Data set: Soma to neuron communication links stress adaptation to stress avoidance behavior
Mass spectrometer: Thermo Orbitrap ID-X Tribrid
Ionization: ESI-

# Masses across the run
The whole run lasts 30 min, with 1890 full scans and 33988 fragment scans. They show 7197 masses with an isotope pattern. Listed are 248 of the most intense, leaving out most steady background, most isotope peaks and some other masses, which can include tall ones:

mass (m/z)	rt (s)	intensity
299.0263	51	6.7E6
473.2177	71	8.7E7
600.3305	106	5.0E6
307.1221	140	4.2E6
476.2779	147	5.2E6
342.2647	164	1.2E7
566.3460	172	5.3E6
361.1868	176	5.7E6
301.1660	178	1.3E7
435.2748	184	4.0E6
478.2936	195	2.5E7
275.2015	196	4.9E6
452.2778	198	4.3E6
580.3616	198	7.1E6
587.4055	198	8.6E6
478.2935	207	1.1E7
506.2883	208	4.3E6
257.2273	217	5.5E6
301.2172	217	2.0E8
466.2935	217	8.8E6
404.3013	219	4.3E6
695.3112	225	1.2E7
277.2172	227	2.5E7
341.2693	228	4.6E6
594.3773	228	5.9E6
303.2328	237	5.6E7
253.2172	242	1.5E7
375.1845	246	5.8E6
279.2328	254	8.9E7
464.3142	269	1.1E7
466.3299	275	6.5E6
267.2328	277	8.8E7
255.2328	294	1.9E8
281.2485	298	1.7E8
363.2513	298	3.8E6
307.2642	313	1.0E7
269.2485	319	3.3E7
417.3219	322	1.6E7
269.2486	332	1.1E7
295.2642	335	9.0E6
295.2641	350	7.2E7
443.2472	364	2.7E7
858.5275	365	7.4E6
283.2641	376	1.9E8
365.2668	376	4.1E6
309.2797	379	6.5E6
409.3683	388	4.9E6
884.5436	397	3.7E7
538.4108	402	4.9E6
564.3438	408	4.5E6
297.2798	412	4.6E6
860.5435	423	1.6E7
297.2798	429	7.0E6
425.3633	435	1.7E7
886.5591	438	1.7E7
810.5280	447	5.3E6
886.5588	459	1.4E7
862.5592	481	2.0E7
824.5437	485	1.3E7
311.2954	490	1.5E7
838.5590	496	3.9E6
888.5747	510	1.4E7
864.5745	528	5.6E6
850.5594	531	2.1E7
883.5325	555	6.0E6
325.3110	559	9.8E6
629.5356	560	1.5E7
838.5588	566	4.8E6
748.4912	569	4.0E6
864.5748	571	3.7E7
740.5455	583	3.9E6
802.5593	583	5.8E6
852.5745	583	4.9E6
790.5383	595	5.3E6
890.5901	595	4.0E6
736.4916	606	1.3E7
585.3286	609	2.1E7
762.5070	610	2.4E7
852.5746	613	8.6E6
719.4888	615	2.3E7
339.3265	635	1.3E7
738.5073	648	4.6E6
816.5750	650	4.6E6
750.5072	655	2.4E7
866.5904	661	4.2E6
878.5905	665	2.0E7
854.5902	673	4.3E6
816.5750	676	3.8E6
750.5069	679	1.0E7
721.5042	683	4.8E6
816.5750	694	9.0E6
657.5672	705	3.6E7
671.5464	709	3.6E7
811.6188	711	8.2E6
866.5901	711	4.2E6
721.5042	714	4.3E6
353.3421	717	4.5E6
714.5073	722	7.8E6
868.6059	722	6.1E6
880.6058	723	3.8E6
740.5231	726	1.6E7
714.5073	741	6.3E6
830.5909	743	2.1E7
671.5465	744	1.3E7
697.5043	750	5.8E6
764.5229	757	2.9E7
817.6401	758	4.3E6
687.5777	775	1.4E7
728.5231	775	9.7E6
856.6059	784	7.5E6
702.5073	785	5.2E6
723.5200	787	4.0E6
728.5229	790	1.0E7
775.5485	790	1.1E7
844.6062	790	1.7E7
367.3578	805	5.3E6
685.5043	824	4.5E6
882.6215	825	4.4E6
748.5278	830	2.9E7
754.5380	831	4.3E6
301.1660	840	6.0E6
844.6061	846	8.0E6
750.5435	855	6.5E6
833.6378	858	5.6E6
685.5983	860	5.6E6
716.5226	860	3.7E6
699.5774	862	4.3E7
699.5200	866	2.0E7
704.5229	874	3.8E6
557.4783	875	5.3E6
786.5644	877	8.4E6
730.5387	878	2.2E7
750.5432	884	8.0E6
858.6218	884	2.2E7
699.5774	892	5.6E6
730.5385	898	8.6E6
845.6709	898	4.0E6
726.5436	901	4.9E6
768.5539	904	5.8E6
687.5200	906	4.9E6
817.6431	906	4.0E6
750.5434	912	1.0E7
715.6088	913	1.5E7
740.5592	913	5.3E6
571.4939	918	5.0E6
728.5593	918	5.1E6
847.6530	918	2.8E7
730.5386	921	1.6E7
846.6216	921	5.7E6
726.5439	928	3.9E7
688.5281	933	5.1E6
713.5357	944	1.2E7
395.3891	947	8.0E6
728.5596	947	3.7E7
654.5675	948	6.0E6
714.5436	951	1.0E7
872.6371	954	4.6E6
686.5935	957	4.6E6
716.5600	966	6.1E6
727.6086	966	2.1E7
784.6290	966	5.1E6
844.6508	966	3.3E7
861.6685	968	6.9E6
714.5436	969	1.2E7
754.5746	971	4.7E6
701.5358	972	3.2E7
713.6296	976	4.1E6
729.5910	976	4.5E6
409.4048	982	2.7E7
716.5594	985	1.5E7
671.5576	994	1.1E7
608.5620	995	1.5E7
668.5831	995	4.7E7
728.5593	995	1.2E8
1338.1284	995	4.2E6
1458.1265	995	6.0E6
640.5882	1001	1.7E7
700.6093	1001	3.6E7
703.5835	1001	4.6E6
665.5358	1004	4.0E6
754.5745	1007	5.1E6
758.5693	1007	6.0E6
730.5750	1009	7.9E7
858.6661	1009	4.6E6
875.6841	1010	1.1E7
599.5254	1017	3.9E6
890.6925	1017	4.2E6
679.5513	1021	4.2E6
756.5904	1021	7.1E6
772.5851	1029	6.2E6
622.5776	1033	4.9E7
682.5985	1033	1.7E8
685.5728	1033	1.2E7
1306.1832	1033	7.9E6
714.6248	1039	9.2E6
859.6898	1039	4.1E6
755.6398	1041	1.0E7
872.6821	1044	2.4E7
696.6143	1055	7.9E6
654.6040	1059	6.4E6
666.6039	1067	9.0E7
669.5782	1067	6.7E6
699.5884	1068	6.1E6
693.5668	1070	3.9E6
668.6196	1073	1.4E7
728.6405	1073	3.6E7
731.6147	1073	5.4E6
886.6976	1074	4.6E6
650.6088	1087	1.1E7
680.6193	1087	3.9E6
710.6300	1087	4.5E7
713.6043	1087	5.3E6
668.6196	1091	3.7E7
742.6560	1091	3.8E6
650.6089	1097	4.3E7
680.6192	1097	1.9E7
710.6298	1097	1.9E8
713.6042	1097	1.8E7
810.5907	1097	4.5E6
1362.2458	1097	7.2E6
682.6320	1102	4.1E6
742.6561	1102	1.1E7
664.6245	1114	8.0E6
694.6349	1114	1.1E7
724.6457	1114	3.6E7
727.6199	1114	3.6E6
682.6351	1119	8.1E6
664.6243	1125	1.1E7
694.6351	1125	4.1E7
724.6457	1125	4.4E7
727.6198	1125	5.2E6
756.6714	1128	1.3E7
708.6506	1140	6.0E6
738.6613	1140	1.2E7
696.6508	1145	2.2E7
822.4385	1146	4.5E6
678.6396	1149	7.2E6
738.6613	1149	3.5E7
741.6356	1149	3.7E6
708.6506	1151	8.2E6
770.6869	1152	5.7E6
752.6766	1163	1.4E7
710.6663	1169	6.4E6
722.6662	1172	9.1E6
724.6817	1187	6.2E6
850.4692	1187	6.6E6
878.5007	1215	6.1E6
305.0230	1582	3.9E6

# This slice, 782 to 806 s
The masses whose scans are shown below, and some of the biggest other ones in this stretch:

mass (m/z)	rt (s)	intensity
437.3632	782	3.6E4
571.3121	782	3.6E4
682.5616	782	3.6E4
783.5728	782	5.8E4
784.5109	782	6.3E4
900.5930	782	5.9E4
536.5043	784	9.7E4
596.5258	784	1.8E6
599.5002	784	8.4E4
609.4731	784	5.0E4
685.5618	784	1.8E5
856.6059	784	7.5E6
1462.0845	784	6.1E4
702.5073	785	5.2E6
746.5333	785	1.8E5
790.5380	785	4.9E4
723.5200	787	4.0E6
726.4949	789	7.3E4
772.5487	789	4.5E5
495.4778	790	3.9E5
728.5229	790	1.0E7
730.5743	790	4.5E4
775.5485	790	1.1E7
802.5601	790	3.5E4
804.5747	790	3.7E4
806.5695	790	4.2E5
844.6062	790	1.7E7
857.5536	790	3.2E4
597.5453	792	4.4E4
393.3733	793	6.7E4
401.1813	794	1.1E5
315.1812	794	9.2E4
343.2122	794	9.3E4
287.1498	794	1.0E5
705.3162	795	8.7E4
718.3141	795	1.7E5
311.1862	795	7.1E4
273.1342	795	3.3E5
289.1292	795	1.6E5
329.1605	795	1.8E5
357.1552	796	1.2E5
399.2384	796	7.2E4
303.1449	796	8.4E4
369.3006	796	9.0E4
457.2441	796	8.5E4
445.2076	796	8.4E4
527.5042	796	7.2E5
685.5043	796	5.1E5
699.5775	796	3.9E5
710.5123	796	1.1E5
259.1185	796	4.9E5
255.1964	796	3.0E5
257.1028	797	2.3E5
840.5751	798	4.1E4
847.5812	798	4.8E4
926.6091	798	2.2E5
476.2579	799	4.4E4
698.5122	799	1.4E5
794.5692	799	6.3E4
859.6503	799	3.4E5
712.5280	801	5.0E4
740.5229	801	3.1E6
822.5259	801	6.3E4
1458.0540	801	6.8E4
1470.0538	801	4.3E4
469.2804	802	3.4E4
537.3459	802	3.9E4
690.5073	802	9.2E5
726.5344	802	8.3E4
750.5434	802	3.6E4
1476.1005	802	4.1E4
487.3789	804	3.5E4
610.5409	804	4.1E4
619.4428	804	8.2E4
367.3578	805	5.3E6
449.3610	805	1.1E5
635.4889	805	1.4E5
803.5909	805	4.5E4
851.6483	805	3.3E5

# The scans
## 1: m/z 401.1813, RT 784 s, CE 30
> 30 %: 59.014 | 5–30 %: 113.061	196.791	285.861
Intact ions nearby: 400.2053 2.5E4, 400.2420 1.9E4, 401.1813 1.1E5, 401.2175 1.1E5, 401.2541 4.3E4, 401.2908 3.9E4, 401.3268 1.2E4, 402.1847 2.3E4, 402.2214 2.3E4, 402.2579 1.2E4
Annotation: Composition C19H29O9-; not identified further.
Assigned peaks: 113.061 C6H9O2-; 59.014 C2H3O2-

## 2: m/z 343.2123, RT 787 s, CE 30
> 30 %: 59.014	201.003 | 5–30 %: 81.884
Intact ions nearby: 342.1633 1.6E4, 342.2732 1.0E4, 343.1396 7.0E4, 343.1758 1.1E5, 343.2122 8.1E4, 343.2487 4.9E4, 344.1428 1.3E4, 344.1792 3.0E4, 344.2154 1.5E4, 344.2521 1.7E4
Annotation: Composition C18H31O6-; not identified further.
Assigned peaks: 59.014 C2H3O2-

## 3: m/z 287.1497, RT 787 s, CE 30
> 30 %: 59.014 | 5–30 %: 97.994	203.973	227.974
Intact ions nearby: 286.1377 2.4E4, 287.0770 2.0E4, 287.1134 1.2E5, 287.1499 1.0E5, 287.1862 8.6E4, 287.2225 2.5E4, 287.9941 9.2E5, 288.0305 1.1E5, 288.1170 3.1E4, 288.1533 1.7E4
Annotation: Best ion formula, uncertain: C14H23O6-. The spectrum may be mixed.
Assigned peaks: 59.014 C2H3O2-

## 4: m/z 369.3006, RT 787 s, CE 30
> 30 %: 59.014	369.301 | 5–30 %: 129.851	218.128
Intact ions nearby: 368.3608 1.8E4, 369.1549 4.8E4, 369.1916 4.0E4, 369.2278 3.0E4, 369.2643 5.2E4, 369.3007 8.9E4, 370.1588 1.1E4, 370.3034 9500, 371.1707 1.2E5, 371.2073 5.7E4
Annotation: Composition C22H41O4-; not identified further. The spectrum may be mixed.

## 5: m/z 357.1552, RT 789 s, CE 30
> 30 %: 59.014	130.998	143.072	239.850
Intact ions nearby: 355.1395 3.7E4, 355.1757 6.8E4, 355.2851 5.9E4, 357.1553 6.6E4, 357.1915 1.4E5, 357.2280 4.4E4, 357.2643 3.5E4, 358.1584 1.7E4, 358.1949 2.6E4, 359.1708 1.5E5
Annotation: Composition C17H25O8-; not identified further. This scan alone may not settle the call. The spectrum may be mixed.
Assigned peaks: 143.072 C7H11O3-; 59.014 C2H3O2-

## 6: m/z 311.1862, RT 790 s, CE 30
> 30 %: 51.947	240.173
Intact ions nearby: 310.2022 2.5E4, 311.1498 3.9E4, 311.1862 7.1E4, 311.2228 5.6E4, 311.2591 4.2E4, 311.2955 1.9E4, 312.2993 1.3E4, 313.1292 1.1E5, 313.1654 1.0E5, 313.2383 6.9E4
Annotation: Best ion formula, uncertain: C17H27O5-. This scan alone may not settle the call. The spectrum may be mixed.

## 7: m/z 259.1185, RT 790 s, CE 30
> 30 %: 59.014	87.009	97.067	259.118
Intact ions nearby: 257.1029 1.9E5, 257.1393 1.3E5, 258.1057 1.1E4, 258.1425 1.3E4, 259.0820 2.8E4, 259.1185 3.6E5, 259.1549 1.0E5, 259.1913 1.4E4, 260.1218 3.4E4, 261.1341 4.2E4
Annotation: Composition C12H19O6-; not identified further.
Assigned peaks: 259.118 C12H19O6- precursor; 97.067 C6H9O-; 87.009 C3H3O3-; 59.014 C2H3O2-

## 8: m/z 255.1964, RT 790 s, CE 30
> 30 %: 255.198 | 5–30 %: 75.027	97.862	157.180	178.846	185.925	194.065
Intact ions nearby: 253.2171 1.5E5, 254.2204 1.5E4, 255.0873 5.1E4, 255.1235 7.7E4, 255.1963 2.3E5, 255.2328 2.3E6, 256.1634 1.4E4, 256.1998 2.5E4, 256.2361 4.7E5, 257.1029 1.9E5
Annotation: Best ion formula, uncertain: C15H27O3-. The spectrum may be mixed.

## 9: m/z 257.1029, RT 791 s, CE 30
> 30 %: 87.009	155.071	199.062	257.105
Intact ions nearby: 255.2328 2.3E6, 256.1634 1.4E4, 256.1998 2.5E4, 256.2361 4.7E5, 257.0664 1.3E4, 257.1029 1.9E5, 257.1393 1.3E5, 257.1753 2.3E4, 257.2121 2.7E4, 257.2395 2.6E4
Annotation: Composition C12H17O6-; not identified further.
Assigned peaks: 257.105 C12H17O6- precursor; 199.062 C9H11O5- (C3H6O lost); 155.071 C8H11O3-; 87.009 C3H3O3-

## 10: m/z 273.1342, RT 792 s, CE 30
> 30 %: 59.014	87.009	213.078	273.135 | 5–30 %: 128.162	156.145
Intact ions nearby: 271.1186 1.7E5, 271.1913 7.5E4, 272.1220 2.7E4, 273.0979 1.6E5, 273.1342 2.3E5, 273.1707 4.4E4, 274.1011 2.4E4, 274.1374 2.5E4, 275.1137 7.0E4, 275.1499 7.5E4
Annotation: Composition C13H21O6-; not identified further.
Assigned peaks: 273.135 C13H21O6- precursor; 213.078 C10H13O5- (C3H8O lost); 87.009 C3H3O3-; 59.014 C2H3O2-

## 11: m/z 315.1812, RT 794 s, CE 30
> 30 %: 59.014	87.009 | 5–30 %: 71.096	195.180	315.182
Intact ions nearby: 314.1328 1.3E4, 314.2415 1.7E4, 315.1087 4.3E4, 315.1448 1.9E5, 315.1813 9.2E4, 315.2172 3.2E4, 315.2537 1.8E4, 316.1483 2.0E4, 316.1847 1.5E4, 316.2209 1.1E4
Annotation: Best ion formula, uncertain: C16H27O6-. The spectrum may be mixed.
Assigned peaks: 315.182 C16H27O6- precursor; 87.009 C3H3O3-; 59.014 C2H3O2-

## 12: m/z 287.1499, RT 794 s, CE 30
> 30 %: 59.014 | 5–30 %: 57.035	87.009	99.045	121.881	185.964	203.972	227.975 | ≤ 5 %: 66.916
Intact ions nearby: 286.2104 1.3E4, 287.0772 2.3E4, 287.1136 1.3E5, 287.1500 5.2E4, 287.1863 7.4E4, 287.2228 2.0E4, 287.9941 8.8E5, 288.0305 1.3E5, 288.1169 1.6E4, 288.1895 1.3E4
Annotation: Best ion formula, uncertain: C14H23O6-. The spectrum may be mixed.
Assigned peaks: 99.045 C5H7O2-; 87.009 C3H3O3-; 59.014 C2H3O2-; 57.035 C3H5O-

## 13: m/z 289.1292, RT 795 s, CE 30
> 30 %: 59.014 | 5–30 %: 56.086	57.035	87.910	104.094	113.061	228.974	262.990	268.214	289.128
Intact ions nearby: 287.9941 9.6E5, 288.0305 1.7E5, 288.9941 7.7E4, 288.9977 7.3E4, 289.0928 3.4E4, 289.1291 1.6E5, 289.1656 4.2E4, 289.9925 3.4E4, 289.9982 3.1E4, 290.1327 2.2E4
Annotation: Composition C13H21O7-; not identified further. This scan alone may not settle the call. The spectrum may be mixed.
Assigned peaks: 289.128 C13H21O7- precursor; 113.061 C6H9O2-; 59.014 C2H3O2-; 57.035 C3H5O-

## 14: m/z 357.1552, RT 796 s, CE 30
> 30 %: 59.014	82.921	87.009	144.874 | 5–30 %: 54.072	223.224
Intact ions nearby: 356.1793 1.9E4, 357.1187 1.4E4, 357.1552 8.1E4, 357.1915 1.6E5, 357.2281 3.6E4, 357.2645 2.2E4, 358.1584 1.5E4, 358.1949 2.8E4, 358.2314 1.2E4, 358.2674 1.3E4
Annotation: Best ion formula, uncertain: C17H25O8-. The spectrum may be mixed.
Assigned peaks: 87.009 C3H3O3-; 59.014 C2H3O2-

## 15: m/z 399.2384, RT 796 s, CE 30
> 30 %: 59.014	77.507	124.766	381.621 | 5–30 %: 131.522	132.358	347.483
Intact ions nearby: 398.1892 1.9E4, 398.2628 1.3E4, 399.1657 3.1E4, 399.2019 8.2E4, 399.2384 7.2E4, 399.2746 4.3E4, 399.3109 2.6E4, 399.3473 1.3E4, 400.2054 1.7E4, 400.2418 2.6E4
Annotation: Composition C21H35O7-; not identified further. This scan alone may not settle the call. Much of the strong signal is not assigned to this ion. The spectrum may be mixed.

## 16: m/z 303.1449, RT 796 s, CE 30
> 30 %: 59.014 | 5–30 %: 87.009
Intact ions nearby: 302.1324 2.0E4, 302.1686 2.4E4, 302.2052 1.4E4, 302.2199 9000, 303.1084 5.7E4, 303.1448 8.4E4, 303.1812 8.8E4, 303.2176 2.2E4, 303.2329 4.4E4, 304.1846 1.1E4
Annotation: Composition C14H23O7-; not identified further. This scan alone may not settle the call. The spectrum may be mixed.
Assigned peaks: 87.009 C3H3O3-; 59.014 C2H3O2-

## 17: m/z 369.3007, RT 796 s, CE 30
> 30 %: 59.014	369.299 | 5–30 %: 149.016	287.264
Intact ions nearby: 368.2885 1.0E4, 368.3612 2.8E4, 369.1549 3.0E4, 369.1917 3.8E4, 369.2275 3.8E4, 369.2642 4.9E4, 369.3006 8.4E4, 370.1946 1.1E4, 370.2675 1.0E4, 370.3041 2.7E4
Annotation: Composition C22H41O4-; not identified further. The spectrum may be mixed.

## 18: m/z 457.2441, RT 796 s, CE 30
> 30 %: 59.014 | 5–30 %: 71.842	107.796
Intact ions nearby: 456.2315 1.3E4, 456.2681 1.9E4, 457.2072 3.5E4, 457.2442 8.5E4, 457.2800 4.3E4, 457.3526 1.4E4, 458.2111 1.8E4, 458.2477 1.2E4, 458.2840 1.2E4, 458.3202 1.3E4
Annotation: Best ion formula, uncertain: C23H37O9-. This scan alone may not settle the call. The spectrum may be mixed.
Assigned peaks: 59.014 C2H3O2-

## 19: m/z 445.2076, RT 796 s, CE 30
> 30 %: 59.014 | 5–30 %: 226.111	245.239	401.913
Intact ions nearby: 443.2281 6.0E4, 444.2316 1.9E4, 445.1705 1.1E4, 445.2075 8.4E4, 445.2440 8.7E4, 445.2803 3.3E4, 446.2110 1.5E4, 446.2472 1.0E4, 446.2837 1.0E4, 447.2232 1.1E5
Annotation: Best ion formula, uncertain: C21H33O10-. This scan alone may not settle the call. The spectrum may be mixed.
Assigned peaks: 59.014 C2H3O2-

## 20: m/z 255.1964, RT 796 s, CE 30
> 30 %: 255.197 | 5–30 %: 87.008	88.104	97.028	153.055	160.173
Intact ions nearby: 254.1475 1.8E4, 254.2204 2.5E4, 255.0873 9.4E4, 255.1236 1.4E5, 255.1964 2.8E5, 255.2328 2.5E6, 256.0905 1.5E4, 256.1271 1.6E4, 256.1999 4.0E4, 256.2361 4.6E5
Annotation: Composition C15H27O3-; not identified further. The spectrum may be mixed.

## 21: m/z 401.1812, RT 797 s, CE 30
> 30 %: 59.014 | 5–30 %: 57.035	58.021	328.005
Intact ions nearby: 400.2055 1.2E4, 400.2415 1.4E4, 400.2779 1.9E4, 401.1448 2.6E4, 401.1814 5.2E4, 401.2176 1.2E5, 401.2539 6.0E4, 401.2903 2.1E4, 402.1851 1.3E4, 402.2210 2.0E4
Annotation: Best ion formula, uncertain: C19H29O9-. The spectrum may be mixed.
Assigned peaks: 59.014 C2H3O2-; 57.035 C3H5O-

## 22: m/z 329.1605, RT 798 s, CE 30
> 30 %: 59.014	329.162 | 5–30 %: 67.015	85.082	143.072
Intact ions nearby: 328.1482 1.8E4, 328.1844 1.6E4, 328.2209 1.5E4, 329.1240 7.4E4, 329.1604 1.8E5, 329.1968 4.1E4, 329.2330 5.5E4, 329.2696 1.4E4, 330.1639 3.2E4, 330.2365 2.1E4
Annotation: Best ion formula, uncertain: C16H25O7-. The spectrum may be mixed.
Assigned peaks: 329.162 C16H25O7- precursor; 143.072 C7H11O3-; 59.014 C2H3O2-

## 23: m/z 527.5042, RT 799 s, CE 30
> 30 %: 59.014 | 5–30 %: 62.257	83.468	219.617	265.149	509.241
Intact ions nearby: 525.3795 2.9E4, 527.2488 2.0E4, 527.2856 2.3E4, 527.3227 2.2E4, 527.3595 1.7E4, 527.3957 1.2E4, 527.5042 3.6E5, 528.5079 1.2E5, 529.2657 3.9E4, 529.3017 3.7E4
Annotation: Best ion formula, uncertain: C33H67O4-. This scan alone may not settle the call.
Assigned peaks: 59.014 C2H3O2-

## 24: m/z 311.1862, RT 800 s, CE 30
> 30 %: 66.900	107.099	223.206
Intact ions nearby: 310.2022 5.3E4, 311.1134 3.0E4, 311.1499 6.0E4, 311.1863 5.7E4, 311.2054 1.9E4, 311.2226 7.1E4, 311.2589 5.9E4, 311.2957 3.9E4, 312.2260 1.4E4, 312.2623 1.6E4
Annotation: Best ion formula, uncertain: C17H27O5-. The spectrum may be mixed.

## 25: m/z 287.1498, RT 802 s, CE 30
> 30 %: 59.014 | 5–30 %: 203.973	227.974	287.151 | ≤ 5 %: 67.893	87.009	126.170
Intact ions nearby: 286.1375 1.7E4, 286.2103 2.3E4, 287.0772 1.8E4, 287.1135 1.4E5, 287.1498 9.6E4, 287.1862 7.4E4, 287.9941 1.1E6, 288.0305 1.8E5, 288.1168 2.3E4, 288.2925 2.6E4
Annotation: Best ion formula, uncertain: C14H23O6-. The spectrum may be mixed.
Assigned peaks: 287.151 C14H23O6- precursor; 87.009 C3H3O3-; 59.014 C2H3O2-

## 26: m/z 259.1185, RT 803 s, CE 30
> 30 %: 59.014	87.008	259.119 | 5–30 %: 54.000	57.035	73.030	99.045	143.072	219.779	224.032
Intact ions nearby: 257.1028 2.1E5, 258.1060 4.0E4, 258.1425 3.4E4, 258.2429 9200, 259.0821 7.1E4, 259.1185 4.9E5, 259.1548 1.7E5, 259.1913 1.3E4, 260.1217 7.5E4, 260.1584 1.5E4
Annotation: Composition C12H19O6-; not identified further.
Assigned peaks: 259.119 C12H19O6- precursor; 143.072 C7H11O3-; 99.045 C5H7O2-; 87.008 C3H3O3-; 73.030 C3H5O2-; 59.014 C2H3O2-; 57.035 C3H5O-

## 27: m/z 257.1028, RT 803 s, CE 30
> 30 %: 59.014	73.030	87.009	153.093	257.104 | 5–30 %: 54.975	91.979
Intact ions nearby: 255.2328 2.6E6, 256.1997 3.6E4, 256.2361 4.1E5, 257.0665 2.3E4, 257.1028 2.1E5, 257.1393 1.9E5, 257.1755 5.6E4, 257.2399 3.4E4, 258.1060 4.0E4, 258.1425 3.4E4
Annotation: Composition C12H17O6-; not identified further.
Assigned peaks: 257.104 C12H17O6- precursor; 153.093 C9H13O2-; 87.009 C3H3O3-; 73.030 C3H5O2-; 59.014 C2H3O2-

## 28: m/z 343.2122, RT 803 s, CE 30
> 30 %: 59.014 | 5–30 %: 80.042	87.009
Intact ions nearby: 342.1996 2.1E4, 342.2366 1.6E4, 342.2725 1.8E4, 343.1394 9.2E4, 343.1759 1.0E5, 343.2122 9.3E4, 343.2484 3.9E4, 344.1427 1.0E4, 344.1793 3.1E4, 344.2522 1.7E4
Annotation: Composition C18H31O6-; not identified further.
Assigned peaks: 87.009 C3H3O3-; 59.014 C2H3O2-

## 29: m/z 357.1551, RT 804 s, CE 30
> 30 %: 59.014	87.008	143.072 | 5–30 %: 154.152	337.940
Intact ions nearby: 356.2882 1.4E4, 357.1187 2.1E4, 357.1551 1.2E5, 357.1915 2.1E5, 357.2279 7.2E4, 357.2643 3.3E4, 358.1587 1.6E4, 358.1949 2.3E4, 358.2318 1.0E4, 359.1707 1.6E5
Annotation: Best ion formula, uncertain: C17H25O8-. The spectrum may be mixed.
Assigned peaks: 143.072 C7H11O3-; 87.008 C3H3O3-; 59.014 C2H3O2-

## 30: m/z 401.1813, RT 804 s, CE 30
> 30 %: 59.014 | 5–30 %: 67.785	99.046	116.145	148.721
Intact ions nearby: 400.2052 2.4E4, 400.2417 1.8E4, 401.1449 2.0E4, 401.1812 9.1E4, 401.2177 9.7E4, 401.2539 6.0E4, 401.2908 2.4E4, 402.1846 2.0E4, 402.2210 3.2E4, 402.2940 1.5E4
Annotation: Best ion formula, uncertain: C19H29O9-. The spectrum may be mixed.
Assigned peaks: 99.046 C5H7O2-; 59.014 C2H3O2-

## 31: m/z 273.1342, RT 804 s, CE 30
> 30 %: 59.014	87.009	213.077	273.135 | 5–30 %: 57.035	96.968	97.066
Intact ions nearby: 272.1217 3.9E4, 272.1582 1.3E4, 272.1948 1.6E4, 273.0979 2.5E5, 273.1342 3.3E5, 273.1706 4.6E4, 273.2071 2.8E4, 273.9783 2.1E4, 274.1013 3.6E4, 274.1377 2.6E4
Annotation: Composition C13H21O6-; not identified further.
Assigned peaks: 273.135 C13H21O6- precursor; 213.077 C10H13O5- (C3H8O lost); 97.066 C6H9O-; 87.009 C3H3O3-; 59.014 C2H3O2-; 57.035 C3H5O-

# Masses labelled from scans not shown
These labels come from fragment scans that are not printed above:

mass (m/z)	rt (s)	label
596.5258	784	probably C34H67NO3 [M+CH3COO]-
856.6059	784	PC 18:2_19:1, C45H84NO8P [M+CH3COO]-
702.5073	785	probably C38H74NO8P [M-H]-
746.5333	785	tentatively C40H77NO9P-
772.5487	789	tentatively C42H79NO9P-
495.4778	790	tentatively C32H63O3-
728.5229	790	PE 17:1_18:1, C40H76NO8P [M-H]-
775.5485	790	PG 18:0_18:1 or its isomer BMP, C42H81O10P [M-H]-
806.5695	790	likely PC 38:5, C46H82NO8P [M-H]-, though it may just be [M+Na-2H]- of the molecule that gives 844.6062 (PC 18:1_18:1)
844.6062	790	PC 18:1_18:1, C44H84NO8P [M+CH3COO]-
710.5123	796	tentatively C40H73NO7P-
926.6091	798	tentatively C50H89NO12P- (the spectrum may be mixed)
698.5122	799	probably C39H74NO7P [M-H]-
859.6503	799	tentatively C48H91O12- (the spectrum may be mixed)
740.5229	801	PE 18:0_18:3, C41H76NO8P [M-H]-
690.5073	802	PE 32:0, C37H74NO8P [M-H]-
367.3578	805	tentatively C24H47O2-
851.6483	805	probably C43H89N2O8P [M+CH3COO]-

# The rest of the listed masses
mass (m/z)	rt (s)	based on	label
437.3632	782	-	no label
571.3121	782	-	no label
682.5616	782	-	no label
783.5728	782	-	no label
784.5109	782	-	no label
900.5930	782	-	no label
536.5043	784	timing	probably [M-H]- of the molecule that gives 596.5258 (C34H67NO3)
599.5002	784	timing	probably [M+NO3]- of the molecule that gives 596.5258 (C34H67NO3)
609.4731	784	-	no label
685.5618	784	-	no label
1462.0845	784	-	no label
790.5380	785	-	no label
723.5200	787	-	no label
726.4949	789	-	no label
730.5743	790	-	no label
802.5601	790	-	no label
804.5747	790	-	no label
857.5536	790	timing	probably [M-H+CH3COONa]- of the molecule that gives 775.5485 (PG 18:0_18:1 or its isomer BMP)
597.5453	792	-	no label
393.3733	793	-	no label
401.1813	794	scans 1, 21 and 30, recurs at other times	C19H29O9- (perhaps background, or a peak's tail)
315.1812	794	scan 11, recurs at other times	tentatively C16H27O6- (the spectrum may be mixed) (perhaps background, or a peak's tail)
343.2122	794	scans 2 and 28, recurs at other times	C18H31O6- (perhaps background, or a peak's tail)
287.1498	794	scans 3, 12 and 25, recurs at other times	tentatively C14H23O6- (the spectrum may be mixed) (perhaps background, or a peak's tail)
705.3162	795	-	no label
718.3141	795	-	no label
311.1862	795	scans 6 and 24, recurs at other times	tentatively C17H27O5- (the spectrum may be mixed) (perhaps background, or a peak's tail)
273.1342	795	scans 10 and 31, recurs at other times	C13H21O6- (perhaps background, or a peak's tail)
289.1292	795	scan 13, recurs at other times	probably C13H21O7- (the spectrum may be mixed) (perhaps background, or a peak's tail)
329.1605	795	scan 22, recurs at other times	tentatively C16H25O7- (the spectrum may be mixed) (perhaps background, or a peak's tail)
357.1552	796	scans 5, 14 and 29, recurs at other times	probably C17H25O8- (the spectrum may be mixed) (perhaps background, or a peak's tail)
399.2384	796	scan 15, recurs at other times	probably C21H35O7- (the spectrum may be mixed) (perhaps background, or a peak's tail)
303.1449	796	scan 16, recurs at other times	probably C14H23O7- (the spectrum may be mixed) (perhaps background, or a peak's tail)
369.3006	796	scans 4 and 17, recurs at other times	probably C22H41O4- (the spectrum may be mixed) (perhaps background, or a peak's tail)
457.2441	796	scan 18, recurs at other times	tentatively C23H37O9- (the spectrum may be mixed) (perhaps background, or a peak's tail)
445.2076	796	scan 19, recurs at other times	tentatively C21H33O10- (the spectrum may be mixed) (perhaps background, or a peak's tail)
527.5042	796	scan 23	tentatively C33H67O4-
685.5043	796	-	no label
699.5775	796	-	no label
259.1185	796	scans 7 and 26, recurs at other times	C12H19O6- (perhaps background, or a peak's tail)
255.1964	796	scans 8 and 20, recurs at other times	tentatively C15H27O3- (the spectrum may be mixed) (perhaps background, or a peak's tail)
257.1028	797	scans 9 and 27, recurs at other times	C12H17O6- (perhaps background, or a peak's tail)
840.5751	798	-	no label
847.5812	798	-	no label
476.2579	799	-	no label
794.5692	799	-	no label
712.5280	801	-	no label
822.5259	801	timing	probably [M-H+CH3COONa]- of the molecule that gives 740.5229 (PE 18:0_18:3)
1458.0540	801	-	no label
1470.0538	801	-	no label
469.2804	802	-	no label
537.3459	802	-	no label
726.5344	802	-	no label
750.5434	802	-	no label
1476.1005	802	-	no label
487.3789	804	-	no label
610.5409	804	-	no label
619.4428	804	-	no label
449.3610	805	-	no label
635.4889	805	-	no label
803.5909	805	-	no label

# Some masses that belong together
- At 784 s, 3 masses probably come from one molecule, C34H67NO3: 596.5258 [M+CH3COO]-, 536.5043 [M-H]- and 599.5002 [M+NO3]-.
- At 790 s, 2 masses probably come from one molecule, PG 18:0_18:1 or its isomer BMP (C42H81O10P): 775.5485 [M-H]- and 857.5536 [M-H+CH3COONa]-.
- At 801 s, 2 masses probably come from one molecule, PE 18:0_18:3 (C41H76NO8P): 740.5229 [M-H]- and 822.5259 [M-H+CH3COONa]-.